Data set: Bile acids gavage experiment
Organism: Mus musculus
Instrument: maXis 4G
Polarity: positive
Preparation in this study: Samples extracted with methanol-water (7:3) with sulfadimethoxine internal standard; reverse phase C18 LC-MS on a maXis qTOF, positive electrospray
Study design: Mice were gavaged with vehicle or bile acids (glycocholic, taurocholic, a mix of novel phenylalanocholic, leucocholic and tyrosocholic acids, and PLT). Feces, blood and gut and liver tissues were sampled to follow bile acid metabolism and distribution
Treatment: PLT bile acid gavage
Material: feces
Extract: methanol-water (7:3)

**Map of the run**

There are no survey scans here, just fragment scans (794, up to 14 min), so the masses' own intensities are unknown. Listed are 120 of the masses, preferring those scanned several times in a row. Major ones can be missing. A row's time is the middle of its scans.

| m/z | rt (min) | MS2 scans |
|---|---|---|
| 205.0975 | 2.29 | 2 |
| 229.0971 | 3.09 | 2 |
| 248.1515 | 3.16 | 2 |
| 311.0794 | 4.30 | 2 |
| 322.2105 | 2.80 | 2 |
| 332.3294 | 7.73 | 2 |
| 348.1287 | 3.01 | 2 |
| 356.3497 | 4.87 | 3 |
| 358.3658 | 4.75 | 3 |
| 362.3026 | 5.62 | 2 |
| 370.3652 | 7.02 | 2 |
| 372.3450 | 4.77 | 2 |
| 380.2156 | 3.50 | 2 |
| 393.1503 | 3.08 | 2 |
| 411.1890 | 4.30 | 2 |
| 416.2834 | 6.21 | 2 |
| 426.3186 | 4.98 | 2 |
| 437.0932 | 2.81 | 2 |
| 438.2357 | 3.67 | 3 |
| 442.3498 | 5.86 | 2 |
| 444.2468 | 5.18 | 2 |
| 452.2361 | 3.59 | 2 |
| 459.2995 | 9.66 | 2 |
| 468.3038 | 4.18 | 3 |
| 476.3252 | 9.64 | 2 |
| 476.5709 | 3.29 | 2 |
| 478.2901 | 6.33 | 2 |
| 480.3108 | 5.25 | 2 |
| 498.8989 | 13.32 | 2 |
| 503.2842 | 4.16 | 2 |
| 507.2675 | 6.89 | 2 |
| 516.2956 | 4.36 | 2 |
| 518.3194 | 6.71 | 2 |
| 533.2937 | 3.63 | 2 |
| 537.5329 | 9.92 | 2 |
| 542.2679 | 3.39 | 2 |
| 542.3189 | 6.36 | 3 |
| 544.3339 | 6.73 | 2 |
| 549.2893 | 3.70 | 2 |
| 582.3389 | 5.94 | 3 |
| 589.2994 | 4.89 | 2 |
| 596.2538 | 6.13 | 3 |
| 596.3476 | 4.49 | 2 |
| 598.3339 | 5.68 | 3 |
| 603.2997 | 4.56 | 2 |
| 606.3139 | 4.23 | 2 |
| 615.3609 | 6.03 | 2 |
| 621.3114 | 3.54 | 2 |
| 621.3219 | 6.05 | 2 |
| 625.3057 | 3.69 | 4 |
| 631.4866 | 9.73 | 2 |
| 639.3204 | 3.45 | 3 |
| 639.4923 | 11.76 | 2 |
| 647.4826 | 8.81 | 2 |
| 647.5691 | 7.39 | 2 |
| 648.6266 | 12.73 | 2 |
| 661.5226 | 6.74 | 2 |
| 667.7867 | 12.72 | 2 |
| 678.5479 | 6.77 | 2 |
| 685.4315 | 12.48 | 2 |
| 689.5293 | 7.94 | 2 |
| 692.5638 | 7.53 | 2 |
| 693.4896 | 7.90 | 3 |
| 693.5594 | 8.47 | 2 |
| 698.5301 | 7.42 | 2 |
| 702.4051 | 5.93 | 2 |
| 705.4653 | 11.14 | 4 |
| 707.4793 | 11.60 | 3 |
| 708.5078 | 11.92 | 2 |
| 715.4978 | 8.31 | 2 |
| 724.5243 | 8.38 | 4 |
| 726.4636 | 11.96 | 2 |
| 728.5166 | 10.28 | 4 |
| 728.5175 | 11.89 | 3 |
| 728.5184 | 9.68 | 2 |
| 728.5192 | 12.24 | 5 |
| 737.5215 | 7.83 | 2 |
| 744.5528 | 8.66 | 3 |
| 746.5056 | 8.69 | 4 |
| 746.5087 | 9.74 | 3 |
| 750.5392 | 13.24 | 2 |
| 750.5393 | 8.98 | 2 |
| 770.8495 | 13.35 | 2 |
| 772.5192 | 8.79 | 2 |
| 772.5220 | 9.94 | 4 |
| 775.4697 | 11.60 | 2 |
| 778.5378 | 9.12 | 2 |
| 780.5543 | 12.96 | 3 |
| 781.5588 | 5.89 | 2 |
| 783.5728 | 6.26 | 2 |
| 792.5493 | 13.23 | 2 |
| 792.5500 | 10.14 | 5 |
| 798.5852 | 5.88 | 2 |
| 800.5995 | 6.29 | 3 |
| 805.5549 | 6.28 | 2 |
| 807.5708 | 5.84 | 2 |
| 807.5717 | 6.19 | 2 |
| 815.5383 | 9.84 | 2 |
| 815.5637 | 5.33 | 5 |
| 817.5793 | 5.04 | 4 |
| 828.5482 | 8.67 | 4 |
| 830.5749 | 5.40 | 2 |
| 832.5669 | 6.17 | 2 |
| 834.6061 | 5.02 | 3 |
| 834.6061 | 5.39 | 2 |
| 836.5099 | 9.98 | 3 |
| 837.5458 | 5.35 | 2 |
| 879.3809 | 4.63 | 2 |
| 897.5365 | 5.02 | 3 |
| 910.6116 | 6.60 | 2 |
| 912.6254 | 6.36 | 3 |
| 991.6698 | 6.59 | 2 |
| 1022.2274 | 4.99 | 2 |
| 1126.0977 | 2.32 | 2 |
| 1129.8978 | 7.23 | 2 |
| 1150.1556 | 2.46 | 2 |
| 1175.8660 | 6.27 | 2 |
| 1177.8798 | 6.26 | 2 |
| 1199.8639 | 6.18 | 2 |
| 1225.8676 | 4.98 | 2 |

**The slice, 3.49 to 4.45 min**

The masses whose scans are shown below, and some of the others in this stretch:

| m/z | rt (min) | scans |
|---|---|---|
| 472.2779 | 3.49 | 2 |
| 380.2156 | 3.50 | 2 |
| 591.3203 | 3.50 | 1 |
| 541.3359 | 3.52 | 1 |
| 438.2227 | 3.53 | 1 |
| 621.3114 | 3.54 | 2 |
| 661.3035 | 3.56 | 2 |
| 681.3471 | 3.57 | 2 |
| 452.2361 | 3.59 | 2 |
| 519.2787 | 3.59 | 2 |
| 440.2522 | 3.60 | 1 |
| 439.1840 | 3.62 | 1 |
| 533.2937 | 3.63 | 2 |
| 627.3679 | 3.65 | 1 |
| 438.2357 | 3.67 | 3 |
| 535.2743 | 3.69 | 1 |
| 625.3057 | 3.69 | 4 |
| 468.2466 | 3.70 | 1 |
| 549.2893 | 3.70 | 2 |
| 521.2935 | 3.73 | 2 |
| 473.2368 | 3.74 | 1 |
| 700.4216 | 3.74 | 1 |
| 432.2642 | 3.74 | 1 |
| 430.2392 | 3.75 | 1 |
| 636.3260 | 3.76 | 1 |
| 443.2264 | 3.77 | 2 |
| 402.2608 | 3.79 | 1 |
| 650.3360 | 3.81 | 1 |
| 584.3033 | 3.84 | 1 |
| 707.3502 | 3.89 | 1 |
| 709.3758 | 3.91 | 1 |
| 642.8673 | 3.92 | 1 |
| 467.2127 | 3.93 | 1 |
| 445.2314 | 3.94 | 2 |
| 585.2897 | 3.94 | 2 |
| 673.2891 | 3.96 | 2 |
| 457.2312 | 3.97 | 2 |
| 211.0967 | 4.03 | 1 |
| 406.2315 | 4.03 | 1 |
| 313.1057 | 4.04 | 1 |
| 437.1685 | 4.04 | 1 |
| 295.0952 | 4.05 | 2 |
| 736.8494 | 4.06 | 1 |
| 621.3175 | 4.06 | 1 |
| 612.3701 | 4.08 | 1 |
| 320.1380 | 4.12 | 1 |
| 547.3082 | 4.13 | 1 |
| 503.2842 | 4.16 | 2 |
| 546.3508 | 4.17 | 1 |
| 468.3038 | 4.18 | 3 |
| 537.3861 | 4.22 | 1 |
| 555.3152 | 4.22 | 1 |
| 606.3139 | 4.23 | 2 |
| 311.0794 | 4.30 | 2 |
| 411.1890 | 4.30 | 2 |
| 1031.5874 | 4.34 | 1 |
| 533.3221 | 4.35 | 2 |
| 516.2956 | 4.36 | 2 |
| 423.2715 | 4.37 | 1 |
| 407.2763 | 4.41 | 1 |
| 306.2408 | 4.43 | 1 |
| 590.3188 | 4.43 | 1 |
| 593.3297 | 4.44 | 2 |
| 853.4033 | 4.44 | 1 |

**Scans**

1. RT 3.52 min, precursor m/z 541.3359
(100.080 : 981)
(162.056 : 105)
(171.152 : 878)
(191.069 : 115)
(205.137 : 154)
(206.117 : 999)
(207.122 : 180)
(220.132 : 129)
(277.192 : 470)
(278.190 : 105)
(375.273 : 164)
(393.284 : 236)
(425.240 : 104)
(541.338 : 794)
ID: Ion C30H45N4O5+, likely [M+H]+ of C30H44N4O5; structure open. (p = 0.78). Likely class: Phenols. A better scan would help confirm this.
Possible structures for C30H44N4O5 [M+H]+ (probability):
- 14% CC(=O)NCCCNCCCCN(CCCNC(=O)CCc1ccc(O)cc1)C(=O)CCc1ccc(O)cc1 (in silico)
- 86% none of these
Assigned peaks:
- 162.056 = C9H8NO2+
- 206.117 = C12H16NO2+
- 277.192 = C16H25N2O2+
- 278.190 = C20H24N+
- 393.284 = C21H37N4O3+
- 541.338 = precursor

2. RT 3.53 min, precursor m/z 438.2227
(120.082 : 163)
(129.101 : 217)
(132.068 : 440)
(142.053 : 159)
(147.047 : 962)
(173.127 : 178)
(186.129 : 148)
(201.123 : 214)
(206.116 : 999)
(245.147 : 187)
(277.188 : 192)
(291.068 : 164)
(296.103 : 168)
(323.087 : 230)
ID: Fragments with one fitting formula: 120.082 C8H10N+. No confident formula. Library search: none.

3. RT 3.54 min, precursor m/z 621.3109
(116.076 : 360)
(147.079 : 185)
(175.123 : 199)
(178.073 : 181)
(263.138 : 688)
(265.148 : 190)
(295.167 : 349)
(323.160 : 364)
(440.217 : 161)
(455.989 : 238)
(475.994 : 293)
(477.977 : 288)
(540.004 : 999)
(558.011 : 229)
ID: Ion formula probably C30H45N4O10+. Another ion of the same compound would help confirm this. (p = 0.71).
Assigned peaks:
- 175.123 = C11H15N2+
- 295.167 = C15H23N2O4+
- 323.160 = C16H23N2O5+
- 440.217 = C24H30N3O5+

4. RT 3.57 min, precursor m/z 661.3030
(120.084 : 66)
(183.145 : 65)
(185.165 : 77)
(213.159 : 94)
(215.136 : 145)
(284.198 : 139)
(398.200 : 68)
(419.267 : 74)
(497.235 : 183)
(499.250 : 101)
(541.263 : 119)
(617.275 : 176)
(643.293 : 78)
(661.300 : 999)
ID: Ion formula probably C30H46N4NaO11+. Another ion of the same compound would help confirm this. (p = 0.70).
Assigned peaks:
- 185.165 = C10H21N2O+
- 215.136 = C8H20N2NaO3+
- 643.293 = C30H44N4NaO10+ loss of H2O
- 661.300 = precursor

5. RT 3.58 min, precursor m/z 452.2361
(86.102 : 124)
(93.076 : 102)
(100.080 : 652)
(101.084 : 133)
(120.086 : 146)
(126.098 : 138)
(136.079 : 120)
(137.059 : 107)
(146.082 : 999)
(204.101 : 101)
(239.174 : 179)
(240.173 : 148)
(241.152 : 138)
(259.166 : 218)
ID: Ion formula probably C22H34N3O7+. A better scan would help confirm this. (p = 0.84).
Assigned peaks:
- 137.059 = C8H9O2+
- 146.082 = C6H12NO3+
- 204.101 = C12H14NO2+
- 239.174 = C13H23N2O2+
- 259.166 = C12H23N2O4+

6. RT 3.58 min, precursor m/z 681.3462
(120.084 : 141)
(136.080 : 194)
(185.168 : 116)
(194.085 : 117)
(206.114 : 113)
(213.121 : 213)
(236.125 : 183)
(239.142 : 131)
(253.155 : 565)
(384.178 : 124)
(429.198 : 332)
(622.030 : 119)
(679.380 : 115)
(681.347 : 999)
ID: No confident formula. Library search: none.

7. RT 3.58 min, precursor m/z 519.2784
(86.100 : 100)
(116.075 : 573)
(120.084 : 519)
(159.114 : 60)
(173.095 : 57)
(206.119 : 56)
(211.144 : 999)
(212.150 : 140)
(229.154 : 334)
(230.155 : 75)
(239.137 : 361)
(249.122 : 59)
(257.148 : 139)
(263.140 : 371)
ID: Ion C26H39N4O7+, likely [M+H]+ of C26H38N4O7; structure open. (p = 0.86). Likely class: Carboxylic acids and derivatives.
Assigned peaks:
- 159.114 = C7H15N2O2+
- 173.095 = C12H13O+
- 206.119 = C12H16NO2+
- 211.144 = C11H19N2O2+
- 229.154 = C11H21N2O3+
- 249.122 = C13H17N2O3+
- 257.148 = C7H21N4O6+
- 263.140 = C14H19N2O3+

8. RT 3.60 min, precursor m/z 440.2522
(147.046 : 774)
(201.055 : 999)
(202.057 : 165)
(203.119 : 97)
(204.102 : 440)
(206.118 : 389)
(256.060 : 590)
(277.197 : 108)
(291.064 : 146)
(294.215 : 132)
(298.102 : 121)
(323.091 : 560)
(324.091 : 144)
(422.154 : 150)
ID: Ion C25H34N3O4+, likely [M+H]+ of C25H33N3O4; structure open. A better scan would help confirm this. (p = 0.91).
Possible structures for C25H33N3O4 [M+H]+ (probability):
- 17% O=C(C=Cc1ccc(O)cc1)NCCCCNCCCNC(=O)CCc1ccc(O)cc1 (in silico)
- 83% none of these
Assigned peaks:
- 201.055 = C12H9O3+
- 203.119 = C12H15N2O+
- 204.102 = C12H14NO2+
- 206.118 = C12H16NO2+
- 256.060 = C14H10NO4+
- 277.197 = C21H25+

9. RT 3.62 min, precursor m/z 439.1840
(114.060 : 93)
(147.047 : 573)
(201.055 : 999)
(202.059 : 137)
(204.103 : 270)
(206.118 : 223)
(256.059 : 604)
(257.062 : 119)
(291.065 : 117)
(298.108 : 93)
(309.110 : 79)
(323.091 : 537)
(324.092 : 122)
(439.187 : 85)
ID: Ion C24H27N2O6+, likely [M+H]+ of C24H26N2O6; structure open. (p = 0.74).
Assigned peaks:
- 201.055 = C12H9O3+
- 204.103 = C12H14NO2+
- 206.118 = C12H16NO2+
- 256.059 = C14H10NO4+
- 291.065 = C18H11O4+
- 298.108 = C17H16NO4+
- 309.110 = C14H17N2O6+
- 323.091 = C19H15O5+
- 439.187 = precursor

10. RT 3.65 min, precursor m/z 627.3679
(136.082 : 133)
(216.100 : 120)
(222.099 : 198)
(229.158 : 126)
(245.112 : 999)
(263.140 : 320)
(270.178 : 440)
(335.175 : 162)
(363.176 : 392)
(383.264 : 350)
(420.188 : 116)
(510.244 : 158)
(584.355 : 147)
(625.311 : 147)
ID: Ion formula probably C29H51N6O9+. The call may need more than this one scan. (p = 0.52).
Assigned peaks:
- 245.112 = C10H17N2O5+
- 263.140 = C14H19N2O3+
- 270.178 = C8H24N5O5+
- 335.175 = C21H23N2O2+
- 510.244 = C24H36N3O9+

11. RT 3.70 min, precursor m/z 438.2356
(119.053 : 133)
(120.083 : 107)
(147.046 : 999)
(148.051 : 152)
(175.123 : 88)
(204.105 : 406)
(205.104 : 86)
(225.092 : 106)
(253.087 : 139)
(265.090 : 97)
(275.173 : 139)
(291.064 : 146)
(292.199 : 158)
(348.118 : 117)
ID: Ion formula C25H32N3O4+; adduct and structure open. Some main peaks are unassigned, so the spectrum may be mixed.

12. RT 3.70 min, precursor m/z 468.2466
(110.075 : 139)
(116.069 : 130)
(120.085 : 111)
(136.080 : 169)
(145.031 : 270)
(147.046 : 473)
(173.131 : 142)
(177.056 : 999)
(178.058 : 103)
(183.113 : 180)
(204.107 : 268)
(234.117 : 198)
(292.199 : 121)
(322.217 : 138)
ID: Ion C26H34N3O5+, likely [M+H]+ of C26H33N3O5; structure open.

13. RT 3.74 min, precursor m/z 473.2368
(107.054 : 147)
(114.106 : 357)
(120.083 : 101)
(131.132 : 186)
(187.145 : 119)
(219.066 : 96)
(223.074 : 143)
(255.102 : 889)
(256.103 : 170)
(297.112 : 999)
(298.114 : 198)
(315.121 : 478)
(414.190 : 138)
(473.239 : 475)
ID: Ion formula probably C24H33N4O6+. The call may need more than this one scan. (p = 0.59).
Possible structures for C24H32N4O6 [M+H]+ (probability):
- 11% CC(C)C(NC(=O)C1CCCN1C(=O)C(Cc1ccccc1)NC(=O)C1CCC(=O)N1)C(=O)O (in silico)
- 89% none of these
Assigned peaks:
- 187.145 = C9H19N2O2+
- 255.102 = C16H15O3+
- 297.112 = C18H17O4+
- 315.121 = C18H19O5+
- 414.190 = C23H28NO6+ loss of CH5N3
- 473.239 = precursor

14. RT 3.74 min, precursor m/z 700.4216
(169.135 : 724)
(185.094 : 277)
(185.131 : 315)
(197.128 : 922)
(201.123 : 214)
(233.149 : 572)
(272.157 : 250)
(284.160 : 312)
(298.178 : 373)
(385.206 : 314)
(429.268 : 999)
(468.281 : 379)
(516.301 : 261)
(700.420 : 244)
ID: Ion formula probably C32H58N7O10+. (p = 0.59).
Assigned peaks:
- 169.135 = C9H17N2O+
- 185.094 = C8H13N2O3+
- 197.128 = C10H17N2O2+
- 201.123 = C9H17N2O3+
- 233.149 = C10H21N2O4+
- 272.157 = C7H22N5O6+
- 700.420 = precursor

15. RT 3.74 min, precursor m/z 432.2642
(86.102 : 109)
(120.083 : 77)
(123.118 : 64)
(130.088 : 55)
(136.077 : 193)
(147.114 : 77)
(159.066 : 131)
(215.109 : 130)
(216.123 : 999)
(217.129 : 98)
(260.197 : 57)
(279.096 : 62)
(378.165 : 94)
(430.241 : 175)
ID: Fragments with one fitting formula: 136.077 C8H10NO+, 123.118 C9H15+. No confident formula. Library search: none.

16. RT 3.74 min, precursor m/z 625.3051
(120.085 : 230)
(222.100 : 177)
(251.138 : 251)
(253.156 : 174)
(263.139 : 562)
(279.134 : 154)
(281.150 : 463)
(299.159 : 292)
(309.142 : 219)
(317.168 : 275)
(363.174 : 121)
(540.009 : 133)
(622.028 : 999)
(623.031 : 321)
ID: Ion C29H45N4O11+, likely [M+H]+ of C29H44N4O11; structure open. A better scan would help confirm this. (p = 0.74).
Possible structures for C29H44N4O11 [M+H]+ (probability):
- 6% CC(C)CC(NC(=O)C(CO)NCC(=O)C(O)C(O)C(O)CO)C(=O)NC(Cc1ccccc1)C(=O)N1CCCC1C(=O)O (in silico)
- 5% CCC(C)C(NC(=O)C(CO)NCC(=O)C(O)C(O)C(O)CO)C(=O)NC(Cc1ccccc1)C(=O)N1CCCC1C(=O)O (in silico)
- 89% none of these
Assigned peaks:
- 251.138 = C13H19N2O3+
- 253.156 = C13H21N2O3+
- 263.139 = C14H19N2O3+
- 279.134 = C14H19N2O4+
- 281.150 = C14H21N2O4+
- 363.174 = C10H27N4O10+

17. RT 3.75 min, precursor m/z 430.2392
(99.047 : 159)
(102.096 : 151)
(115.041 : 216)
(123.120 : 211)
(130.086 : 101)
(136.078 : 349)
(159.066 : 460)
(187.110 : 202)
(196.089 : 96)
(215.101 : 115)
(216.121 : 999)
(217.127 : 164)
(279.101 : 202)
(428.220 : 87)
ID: Ion formula probably C21H36NO8+. A better scan would help confirm this.

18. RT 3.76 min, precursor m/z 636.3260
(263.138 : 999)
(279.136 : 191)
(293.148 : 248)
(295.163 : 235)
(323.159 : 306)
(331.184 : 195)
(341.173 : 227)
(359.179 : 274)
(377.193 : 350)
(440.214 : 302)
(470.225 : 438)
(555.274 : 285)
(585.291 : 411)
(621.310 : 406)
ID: Formula candidates: C33H51NO9P+, score 0.09. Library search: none.

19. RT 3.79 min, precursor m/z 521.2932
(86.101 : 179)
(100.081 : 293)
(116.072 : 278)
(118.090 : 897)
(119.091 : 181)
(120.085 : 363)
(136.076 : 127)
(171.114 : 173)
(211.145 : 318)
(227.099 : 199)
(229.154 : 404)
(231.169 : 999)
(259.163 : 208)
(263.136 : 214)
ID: Ion formula probably C26H41N4O7+. (p = 0.51).
Assigned peaks:
- 116.072 = C5H10NO2+
- 136.076 = C8H10NO+
- 171.114 = C8H15N2O2+
- 211.145 = C11H19N2O2+
- 227.099 = C5H15N4O6+
- 229.154 = C11H21N2O3+
- 231.169 = C11H23N2O3+
- 259.163 = C12H23N2O4+
- 263.136 = C9H19N4O5+

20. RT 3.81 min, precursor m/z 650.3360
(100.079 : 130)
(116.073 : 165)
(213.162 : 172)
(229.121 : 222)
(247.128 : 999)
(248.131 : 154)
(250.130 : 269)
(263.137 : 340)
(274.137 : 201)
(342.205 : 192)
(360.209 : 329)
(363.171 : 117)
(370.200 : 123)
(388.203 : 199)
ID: Ion C31H48N5O10+, likely [M+H]+ of C31H47N5O10; structure open. (p = 0.77). Likely class: Carboxylic acids and derivatives.
Assigned peaks:
- 213.162 = C16H21+
- 247.128 = C10H19N2O5+
- 274.137 = C6H20N5O7+
- 360.209 = C11H30N5O8+
- 363.171 = C10H27N4O10+
- 388.203 = C12H30N5O9+

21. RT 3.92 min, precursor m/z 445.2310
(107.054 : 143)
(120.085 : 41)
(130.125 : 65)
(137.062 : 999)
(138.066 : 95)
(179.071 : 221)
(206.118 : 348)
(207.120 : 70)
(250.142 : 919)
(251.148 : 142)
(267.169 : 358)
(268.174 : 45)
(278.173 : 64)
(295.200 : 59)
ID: Ion C24H33N2O6+, likely [M+H]+ of C24H32N2O6; structure open. (p = 0.94).
Possible structures for C24H32N2O6 [M+H]+ (probability):
- 49% JBIR-94, COc1cc(CCC(=O)NCCCCNC(=O)CCc2ccc(O)c(OC)c2)ccc1O
- 51% none of these
Assigned peaks:
- 179.071 = C10H11O3+
- 206.118 = C12H16NO2+
- 250.142 = C14H20NO3+
- 267.169 = C14H23N2O3+
- 295.200 = C16H27N2O3+

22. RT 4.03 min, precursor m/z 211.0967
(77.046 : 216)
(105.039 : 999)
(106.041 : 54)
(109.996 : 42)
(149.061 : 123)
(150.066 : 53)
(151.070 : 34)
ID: Ion formula C11H15O4+; adduct and structure open. A better scan would help confirm this. Some main peaks are unassigned, so the spectrum may be mixed.

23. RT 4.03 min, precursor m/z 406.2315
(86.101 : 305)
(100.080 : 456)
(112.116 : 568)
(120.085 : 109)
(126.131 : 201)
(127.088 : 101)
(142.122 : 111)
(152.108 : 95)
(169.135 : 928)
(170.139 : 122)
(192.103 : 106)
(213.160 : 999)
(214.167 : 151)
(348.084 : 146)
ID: Ion C21H32N3O5+, likely [M+H]+ of C21H31N3O5; structure open. A better scan would help confirm this. (p = 0.71).
Assigned peaks:
- 142.122 = C8H16NO+
- 152.108 = C9H14NO+
- 169.135 = C9H17N2O+
- 192.103 = C11H14NO2+
- 213.160 = C11H21N2O2+

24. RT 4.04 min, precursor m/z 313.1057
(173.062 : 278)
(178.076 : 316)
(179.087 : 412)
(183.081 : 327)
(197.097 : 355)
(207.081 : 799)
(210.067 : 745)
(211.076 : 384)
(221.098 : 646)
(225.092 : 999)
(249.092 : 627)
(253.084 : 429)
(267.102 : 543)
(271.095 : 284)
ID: Ion C18H17O5+, likely [M+H]+ of C18H16O5; structure open. A better scan would help confirm this. (p = 0.78).
Possible structures for C18H16O5 [M+H]+ (probability):
- 25% Phaeochromycin A, CCCc1cc(O)c2c(O)cccc2c1-c1cc(O)cc(=O)o1
- 4% CC1(C2CC(=O)OC2=O)CC2C(=O)CC(=O)C2c2ccccc21
- 3% Asterogynin A, COC1=CC2(C)c3ccc4c(c3C(=O)C2(O)CC1=O)CCC4=O
- 68% none of these
Assigned peaks:
- 179.087 = C14H11+
- 183.081 = C13H11O+
- 197.097 = C14H13O+
- 207.081 = C15H11O+
- 211.076 = C14H11O2+
- 221.098 = C16H13O+ loss of C2H4O4
- 225.092 = C15H13O2+ loss of C3H4O3
- 249.092 = C17H13O2+ loss of CH2O2 + H2O
- 253.084 = C16H13O3+ loss of C2H4O2
- 267.102 = C17H15O3+ loss of CH2O2
- 271.095 = C16H15O4+ loss of C2H2O

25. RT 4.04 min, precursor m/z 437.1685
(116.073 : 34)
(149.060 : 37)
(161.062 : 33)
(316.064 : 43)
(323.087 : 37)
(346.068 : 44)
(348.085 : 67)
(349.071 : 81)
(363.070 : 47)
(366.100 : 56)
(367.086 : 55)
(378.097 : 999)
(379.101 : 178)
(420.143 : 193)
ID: Precursor loses NH3 to 420.143, C3H9N to 378.097. No confident formula. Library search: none.

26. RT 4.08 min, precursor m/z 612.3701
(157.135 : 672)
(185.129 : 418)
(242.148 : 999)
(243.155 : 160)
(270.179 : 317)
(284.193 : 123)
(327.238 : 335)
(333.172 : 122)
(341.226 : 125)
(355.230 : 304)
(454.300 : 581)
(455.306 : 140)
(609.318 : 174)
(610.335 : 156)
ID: Ion C28H50N7O8+, likely [M+H]+ of C28H49N7O8; structure open. A better scan would help confirm this. (p = 0.84).
Assigned peaks:
- 185.129 = C9H17N2O2+
- 242.148 = C6H20N5O5+
- 284.193 = C9H26N5O5+

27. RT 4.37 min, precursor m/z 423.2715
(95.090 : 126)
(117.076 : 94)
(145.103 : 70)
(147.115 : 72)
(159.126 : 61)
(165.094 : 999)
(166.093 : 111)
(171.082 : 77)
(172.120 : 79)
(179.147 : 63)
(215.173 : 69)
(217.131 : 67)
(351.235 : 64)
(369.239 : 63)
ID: Ion formula probably C24H39O6+. The call may need more than this one scan. Some main peaks are unassigned, so the spectrum may be mixed.

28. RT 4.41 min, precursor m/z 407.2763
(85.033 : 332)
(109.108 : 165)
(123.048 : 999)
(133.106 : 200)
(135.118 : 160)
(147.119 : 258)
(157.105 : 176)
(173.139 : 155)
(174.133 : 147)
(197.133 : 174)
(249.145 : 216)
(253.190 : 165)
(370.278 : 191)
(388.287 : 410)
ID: Ion formula probably C24H39O5+. Some main peaks are unassigned, so the spectrum may be mixed.

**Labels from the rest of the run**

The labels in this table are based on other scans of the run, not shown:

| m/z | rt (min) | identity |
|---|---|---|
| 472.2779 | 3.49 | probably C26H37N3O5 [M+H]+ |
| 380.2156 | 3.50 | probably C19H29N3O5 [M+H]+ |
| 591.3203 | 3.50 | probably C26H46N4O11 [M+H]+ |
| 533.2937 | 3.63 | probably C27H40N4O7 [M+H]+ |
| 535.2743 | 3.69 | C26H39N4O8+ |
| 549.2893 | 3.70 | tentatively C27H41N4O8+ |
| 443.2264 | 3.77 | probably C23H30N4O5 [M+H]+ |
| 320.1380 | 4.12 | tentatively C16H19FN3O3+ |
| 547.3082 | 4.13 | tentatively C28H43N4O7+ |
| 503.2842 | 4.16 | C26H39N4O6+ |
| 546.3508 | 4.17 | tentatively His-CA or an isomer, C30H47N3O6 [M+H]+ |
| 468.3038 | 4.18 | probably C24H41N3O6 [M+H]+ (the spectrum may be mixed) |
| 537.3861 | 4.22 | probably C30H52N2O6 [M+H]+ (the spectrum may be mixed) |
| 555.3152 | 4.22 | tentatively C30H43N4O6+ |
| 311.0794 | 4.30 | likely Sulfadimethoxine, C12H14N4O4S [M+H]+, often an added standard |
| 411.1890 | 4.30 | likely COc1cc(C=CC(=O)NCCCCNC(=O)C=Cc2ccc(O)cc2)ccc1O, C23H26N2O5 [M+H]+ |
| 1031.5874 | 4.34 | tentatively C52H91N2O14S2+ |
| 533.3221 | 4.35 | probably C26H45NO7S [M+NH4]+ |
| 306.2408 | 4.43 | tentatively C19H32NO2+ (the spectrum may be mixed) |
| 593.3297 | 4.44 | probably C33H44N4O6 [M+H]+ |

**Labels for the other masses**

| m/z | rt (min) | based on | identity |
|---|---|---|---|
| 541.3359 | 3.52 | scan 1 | probably C30H44N4O5 [M+H]+ |
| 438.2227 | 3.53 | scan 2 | unassigned |
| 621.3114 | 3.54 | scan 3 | tentatively C30H45N4O10+ |
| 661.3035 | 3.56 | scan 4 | tentatively C30H46N4NaO11+ |
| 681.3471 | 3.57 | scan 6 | unassigned |
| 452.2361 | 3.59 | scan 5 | tentatively C22H34N3O7+ |
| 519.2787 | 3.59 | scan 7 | probably C26H38N4O7 [M+H]+ |
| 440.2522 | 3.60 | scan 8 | probably C25H33N3O4 [M+H]+ |
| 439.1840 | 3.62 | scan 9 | probably C24H26N2O6 [M+H]+ |
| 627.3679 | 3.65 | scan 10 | tentatively C29H51N6O9+ |
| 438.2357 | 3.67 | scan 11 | probably C25H32N3O4+ (the spectrum may be mixed) |
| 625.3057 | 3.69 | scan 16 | probably C29H44N4O11 [M+H]+ |
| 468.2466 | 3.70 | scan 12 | probably C26H33N3O5 [M+H]+ |
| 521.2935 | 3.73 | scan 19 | tentatively C26H41N4O7+ |
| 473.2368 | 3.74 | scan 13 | tentatively C24H33N4O6+ |
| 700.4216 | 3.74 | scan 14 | tentatively C32H58N7O10+ |
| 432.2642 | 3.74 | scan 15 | unassigned |
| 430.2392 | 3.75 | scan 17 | tentatively C21H36NO8+ |
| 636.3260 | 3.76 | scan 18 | unassigned |
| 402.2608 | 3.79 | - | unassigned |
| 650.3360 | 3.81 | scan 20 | probably C31H47N5O10 [M+H]+ |
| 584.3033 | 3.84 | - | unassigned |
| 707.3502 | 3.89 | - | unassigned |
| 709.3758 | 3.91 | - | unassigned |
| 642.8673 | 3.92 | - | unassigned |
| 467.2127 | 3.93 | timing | probably [M+Na]+ of the molecule that gives 445.2314 (C24H32N2O6) |
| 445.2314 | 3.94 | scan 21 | probably C24H32N2O6 [M+H]+ |
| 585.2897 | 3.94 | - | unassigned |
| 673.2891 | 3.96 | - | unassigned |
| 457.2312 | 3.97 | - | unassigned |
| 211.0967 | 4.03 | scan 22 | probably C11H15O4+ (the spectrum may be mixed) |
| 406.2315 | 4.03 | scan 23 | probably C21H31N3O5 [M+H]+ |
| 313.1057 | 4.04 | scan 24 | probably C18H16O5 [M+H]+ |
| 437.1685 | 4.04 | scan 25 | unassigned |
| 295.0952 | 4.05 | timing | probably [M+H-H2O]+ of the molecule that gives 313.1057 (C18H16O5) |
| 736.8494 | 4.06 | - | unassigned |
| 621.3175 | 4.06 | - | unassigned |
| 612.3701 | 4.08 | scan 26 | probably C28H49N7O8 [M+H]+ |
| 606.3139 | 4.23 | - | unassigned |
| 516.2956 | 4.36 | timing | probably [M+H]+ of the molecule that gives 533.3221 (C26H45NO7S) |
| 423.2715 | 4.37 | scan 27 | tentatively C24H39O6+ (the spectrum may be mixed) |
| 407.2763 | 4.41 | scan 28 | tentatively C24H39O5+ (the spectrum may be mixed) |
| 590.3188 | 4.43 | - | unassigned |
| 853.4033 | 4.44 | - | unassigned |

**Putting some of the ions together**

- At 3.94 min, 2 masses probably come from one molecule, C24H32N2O6: 445.2314 [M+H]+ and 467.2127 [M+Na]+.
- At 4.04 min, 2 masses probably come from one molecule, C18H16O5: 313.1057 [M+H]+ and 295.0952 [M+H-H2O]+.
- At 4.35 min, 2 masses probably come from one molecule, C26H45NO7S: 533.3221 [M+NH4]+ and 516.2956 [M+H]+.